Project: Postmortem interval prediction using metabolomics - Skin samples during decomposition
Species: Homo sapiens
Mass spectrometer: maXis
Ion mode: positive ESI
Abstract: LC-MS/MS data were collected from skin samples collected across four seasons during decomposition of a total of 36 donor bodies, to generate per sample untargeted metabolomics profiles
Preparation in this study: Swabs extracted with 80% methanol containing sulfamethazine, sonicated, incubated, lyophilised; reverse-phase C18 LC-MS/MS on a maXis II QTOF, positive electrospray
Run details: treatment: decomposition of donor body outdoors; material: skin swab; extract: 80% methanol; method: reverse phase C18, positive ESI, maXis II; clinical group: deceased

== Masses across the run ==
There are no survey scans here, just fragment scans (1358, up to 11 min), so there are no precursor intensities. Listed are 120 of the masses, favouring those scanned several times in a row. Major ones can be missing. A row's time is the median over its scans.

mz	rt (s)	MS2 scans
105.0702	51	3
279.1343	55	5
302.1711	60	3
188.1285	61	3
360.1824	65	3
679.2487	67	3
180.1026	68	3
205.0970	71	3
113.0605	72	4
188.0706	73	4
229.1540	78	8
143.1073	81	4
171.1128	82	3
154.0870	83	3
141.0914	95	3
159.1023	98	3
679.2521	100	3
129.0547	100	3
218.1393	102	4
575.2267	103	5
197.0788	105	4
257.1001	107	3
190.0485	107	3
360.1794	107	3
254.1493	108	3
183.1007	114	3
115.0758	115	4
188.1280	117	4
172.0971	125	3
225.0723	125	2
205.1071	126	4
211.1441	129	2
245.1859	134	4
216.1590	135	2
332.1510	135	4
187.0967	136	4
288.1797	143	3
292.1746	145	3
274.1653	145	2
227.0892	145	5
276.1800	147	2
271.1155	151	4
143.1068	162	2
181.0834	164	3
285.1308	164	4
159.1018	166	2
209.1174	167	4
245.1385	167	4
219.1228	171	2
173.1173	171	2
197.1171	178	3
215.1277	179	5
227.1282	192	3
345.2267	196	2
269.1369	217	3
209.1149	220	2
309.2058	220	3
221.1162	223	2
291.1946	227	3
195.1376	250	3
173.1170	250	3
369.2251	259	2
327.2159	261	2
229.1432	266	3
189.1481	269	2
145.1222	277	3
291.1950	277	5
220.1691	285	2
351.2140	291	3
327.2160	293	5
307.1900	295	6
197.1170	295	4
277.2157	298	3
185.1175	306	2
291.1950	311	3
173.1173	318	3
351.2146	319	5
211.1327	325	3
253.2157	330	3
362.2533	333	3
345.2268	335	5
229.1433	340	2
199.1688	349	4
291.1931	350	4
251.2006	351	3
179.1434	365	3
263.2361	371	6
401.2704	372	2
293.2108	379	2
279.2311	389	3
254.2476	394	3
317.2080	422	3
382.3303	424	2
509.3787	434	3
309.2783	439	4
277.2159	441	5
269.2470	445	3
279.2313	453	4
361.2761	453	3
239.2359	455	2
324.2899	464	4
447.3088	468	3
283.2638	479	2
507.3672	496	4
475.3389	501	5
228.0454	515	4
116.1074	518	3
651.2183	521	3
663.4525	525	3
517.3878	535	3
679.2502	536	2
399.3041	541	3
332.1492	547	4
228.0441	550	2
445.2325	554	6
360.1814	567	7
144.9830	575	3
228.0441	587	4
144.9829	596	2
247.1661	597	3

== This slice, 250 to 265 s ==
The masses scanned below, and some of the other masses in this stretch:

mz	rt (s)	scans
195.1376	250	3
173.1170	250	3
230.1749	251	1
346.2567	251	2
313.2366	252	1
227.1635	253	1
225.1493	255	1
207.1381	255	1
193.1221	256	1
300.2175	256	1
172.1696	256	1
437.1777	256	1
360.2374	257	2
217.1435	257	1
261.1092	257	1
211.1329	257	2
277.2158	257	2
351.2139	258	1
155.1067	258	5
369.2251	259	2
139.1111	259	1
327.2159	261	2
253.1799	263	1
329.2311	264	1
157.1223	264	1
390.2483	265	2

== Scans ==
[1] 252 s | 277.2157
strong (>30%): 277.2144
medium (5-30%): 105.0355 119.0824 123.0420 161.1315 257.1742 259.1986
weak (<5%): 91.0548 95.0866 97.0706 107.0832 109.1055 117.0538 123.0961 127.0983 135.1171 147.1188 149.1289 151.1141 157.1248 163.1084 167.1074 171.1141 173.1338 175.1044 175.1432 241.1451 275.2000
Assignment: Tentative composition C18H29O2+.

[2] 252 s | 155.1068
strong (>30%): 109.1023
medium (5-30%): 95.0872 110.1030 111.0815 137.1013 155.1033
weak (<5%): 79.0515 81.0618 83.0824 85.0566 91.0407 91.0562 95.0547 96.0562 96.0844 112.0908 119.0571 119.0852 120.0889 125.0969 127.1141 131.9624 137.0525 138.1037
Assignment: C9H15O2+; most likely C9H14O2 as [M+H]+. No structure assigned. (p = 0.94).
Peak assignments: m/z 95.0872 C7H11+ (loss of C2H4O2) | m/z 109.1023 C8H13+ (loss of CH2O2) | m/z 111.0815 C7H11O+ (loss of C2H4O) | m/z 119.0852 C9H11+ (loss of 2 H2O)
Chance of each structure for C9H14O2 [M+H]+: 2-nonen-4-olide, CCCCCC1C=CC(=O)O1: 0.43 | 2-butan-2-yl-2,3-dihydropyran-6-one, CCC(C)C1CC=CC(=O)O1: 0.05 | 2-butyl-3-methyl-2H-furan-5-one, CCCCC1OC(=O)C=C1C: 0.03 | not listed: 0.49

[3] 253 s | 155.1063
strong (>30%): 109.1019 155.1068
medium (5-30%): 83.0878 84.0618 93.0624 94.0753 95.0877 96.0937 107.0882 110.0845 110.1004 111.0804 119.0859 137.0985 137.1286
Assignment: C9H15O2+; most likely C9H14O2 as [M+H]+. No structure assigned. (p = 0.85).
Peak assignments: m/z 109.1019 C8H13+ (loss of CH2O2) | m/z 111.0804 C7H11O+ (loss of C2H4O) | m/z 119.0859 C9H11+ (loss of 2 H2O) | m/z 155.1068 precursor

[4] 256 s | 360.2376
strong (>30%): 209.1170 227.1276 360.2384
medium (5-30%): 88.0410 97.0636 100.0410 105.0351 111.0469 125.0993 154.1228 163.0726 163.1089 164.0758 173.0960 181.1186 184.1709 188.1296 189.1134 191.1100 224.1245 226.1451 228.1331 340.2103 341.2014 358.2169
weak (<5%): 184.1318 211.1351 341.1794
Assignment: By mass alone: 100.0410 C4H6NO2+, 88.0410 C3H6NO2+.

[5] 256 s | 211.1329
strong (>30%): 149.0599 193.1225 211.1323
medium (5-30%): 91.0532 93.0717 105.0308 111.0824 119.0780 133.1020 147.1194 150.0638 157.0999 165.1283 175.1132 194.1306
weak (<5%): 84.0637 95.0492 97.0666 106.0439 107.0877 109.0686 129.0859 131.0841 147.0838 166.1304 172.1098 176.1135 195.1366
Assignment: C12H19O3+; most likely C12H18O3 as [M+H]+. No structure assigned. (p = 0.82).
Peak assignments: m/z 91.0532 C7H7+ | m/z 93.0717 C7H9+ | m/z 95.0492 C6H7O+ | m/z 97.0666 C6H9O+ | m/z 133.1020 C10H13+ (loss of C2H6O3) | m/z 149.0599 C9H9O2+ | m/z 157.0999 C12H13+ (loss of 3 H2O) | m/z 165.1283 C11H17O+ (loss of CH2O2) | m/z 175.1132 C12H15O+ (loss of 2 H2O) | m/z 193.1225 C12H17O2+ (loss of H2O) | m/z 211.1323 precursor

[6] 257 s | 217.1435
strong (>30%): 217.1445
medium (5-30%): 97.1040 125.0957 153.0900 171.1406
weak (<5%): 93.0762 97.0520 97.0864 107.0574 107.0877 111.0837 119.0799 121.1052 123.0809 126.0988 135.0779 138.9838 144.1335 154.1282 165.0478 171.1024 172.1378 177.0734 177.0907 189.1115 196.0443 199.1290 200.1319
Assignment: Tentative composition C11H21O4+. This scan alone may not settle the call.

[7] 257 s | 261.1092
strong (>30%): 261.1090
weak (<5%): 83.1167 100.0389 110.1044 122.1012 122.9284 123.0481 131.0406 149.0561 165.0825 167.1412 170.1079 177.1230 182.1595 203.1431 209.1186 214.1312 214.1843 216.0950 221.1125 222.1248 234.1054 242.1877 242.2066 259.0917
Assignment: Tentative composition C13H18NaO4+. This scan alone may not settle the call.

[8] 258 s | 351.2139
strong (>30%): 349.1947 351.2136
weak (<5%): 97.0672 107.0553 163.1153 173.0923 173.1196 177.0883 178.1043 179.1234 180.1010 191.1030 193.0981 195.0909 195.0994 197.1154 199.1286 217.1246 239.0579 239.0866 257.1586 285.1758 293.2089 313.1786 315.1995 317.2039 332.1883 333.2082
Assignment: Tentative composition C20H31O5+. This scan alone may not settle the call.

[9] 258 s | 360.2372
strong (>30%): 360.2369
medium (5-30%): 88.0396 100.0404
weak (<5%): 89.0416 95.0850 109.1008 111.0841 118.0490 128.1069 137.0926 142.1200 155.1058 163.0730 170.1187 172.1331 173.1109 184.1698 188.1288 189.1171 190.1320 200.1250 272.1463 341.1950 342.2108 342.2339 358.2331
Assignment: By mass alone: 118.0490 C4H8NO3+, 100.0404 C4H6NO2+, 88.0396 C3H6NO2+.

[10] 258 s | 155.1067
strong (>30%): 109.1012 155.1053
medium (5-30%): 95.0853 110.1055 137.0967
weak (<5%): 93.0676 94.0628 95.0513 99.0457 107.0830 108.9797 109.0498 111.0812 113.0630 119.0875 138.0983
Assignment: C9H15O2+; most likely C9H14O2 as [M+H]+. No structure assigned. (p = 0.98).
Peak assignments: m/z 95.0853 C7H11+ (loss of C2H4O2) | m/z 109.1012 C8H13+ (loss of CH2O2) | m/z 137.0967 C9H13O+ (loss of H2O) | m/z 155.1053 precursor
Chance of each structure for C9H14O2 [M+H]+: 2-nonen-4-olide, CCCCCC1C=CC(=O)O1: 0.43 | 2-butan-2-yl-2,3-dihydropyran-6-one, CCC(C)C1CC=CC(=O)O1: 0.05 | 2-butyl-3-methyl-2H-furan-5-one, CCCCC1OC(=O)C=C1C: 0.03 | not listed: 0.49

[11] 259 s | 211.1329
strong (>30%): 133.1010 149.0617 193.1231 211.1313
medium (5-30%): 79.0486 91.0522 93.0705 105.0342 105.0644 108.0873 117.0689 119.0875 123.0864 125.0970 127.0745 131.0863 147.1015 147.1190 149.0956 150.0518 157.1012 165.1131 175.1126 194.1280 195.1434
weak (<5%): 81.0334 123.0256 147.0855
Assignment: C12H19O3+; most likely C12H18O3 as [M+H]+. No structure assigned. (p = 0.79).
Peak assignments: m/z 81.0334 C5H5O+ | m/z 93.0705 C7H9+ | m/z 105.0342 C7H5O+ | m/z 117.0689 C9H9+ | m/z 125.0970 C8H13O+ (loss of C4H6O2) | m/z 127.0745 C7H11O2+ (loss of C5H8O) | m/z 131.0863 C10H11+ | m/z 133.1010 C10H13+ (loss of C2H6O3) | m/z 147.1015 C7H15O3+ (loss of C5H4) | m/z 149.0956 C10H13O+ (loss of C2H6O2) | m/z 157.1012 C12H13+ (loss of 3 H2O) | m/z 175.1126 C12H15O+ (loss of 2 H2O) | m/z 193.1231 C12H17O2+ (loss of H2O) | m/z 211.1313 precursor

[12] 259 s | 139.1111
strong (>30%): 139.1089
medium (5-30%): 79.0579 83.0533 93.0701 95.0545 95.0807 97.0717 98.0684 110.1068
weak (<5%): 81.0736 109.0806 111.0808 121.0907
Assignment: Mass differences fit C2H4 to 111.0808, C2H6O to 93.0701.

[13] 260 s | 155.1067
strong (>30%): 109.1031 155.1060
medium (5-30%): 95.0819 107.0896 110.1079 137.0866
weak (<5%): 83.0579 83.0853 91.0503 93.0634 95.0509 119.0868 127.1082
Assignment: Composition C9H15O2+; not identified further. This scan alone may not settle the call.

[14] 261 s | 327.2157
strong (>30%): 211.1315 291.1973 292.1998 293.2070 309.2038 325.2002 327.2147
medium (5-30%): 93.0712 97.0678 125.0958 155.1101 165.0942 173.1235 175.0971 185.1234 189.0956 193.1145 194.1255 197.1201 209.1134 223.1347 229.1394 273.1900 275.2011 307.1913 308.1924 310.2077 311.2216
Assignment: Tentative composition C18H31O5+.

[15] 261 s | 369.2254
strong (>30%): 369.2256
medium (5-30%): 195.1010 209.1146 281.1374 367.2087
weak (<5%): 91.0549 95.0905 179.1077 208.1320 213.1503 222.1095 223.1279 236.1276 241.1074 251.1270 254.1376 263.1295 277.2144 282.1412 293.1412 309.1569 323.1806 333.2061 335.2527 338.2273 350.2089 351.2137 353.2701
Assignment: Mass differences fit H2O to 351.2137, 2 H2O to 333.2061. By mass alone: 91.0549 C7H7+.

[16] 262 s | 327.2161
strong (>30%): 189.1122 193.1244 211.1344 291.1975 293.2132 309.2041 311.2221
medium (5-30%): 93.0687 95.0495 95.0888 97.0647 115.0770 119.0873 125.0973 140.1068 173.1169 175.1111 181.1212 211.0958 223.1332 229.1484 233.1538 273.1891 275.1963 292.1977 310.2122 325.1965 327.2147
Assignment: Tentative composition C18H31O5+. (p = 0.88).
Peak assignments: m/z 93.0687 C7H9+ | m/z 95.0495 C6H7O+ | m/z 97.0647 C6H9O+ | m/z 115.0770 C6H11O2+ | m/z 119.0873 C9H11+ | m/z 125.0973 C8H13O+ | m/z 173.1169 C9H17O3+ | m/z 175.1111 C12H15O+ | m/z 181.1212 C11H17O2+ | m/z 189.1122 C9H17O4+ | m/z 193.1244 C12H17O2+ | m/z 211.0958 C11H15O4+ | m/z 211.1344 C12H19O3+ | m/z 223.1332 C13H19O3+ | m/z 233.1538 C15H21O2+ | m/z 291.1975 C18H27O3+ (loss of 2 H2O) | m/z 309.2041 C18H29O4+ (loss of H2O) | m/z 327.2147 precursor

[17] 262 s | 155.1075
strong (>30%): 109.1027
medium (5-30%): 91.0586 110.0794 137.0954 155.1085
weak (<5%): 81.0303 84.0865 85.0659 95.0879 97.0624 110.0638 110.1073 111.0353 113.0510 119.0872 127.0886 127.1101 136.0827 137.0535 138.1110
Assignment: C9H15O2+; most likely C9H14O2 as [M+H]+. No structure assigned. This scan alone may not settle the call. (p = 0.85).
Peak assignments: m/z 85.0659 C5H9O+ (loss of C4H6O) | m/z 109.1027 C8H13+ (loss of CH2O2) | m/z 137.0954 C9H13O+ (loss of H2O) | m/z 155.1085 precursor

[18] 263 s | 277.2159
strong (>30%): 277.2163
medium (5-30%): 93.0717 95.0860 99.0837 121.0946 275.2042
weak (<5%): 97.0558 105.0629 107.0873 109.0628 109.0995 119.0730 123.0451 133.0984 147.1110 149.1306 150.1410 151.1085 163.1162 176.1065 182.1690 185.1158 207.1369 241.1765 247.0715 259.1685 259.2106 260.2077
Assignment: Tentative composition C18H29O2+.

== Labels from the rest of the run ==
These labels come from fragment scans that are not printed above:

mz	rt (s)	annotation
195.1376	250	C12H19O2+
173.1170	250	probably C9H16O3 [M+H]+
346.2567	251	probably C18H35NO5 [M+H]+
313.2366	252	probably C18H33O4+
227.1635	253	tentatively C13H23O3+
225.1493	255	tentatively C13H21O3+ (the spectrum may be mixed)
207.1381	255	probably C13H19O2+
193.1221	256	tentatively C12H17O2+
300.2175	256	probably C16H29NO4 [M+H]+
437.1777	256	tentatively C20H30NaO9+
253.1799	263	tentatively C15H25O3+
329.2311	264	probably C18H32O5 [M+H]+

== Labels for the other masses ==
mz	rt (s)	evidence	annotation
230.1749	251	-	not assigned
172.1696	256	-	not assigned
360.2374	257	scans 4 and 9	not assigned
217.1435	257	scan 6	tentatively C11H21O4+
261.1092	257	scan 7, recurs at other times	tentatively C13H18NaO4+ (perhaps background, or a peak's tail)
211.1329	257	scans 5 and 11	probably C12H18O3 [M+H]+
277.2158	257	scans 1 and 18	tentatively C18H29O2+
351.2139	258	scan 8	tentatively C20H31O5+
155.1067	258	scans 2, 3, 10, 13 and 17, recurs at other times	probably C9H14O2 [M+H]+ (perhaps background, or a peak's tail)
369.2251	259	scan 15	not assigned
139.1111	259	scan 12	not assigned
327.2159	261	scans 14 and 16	tentatively C18H31O5+
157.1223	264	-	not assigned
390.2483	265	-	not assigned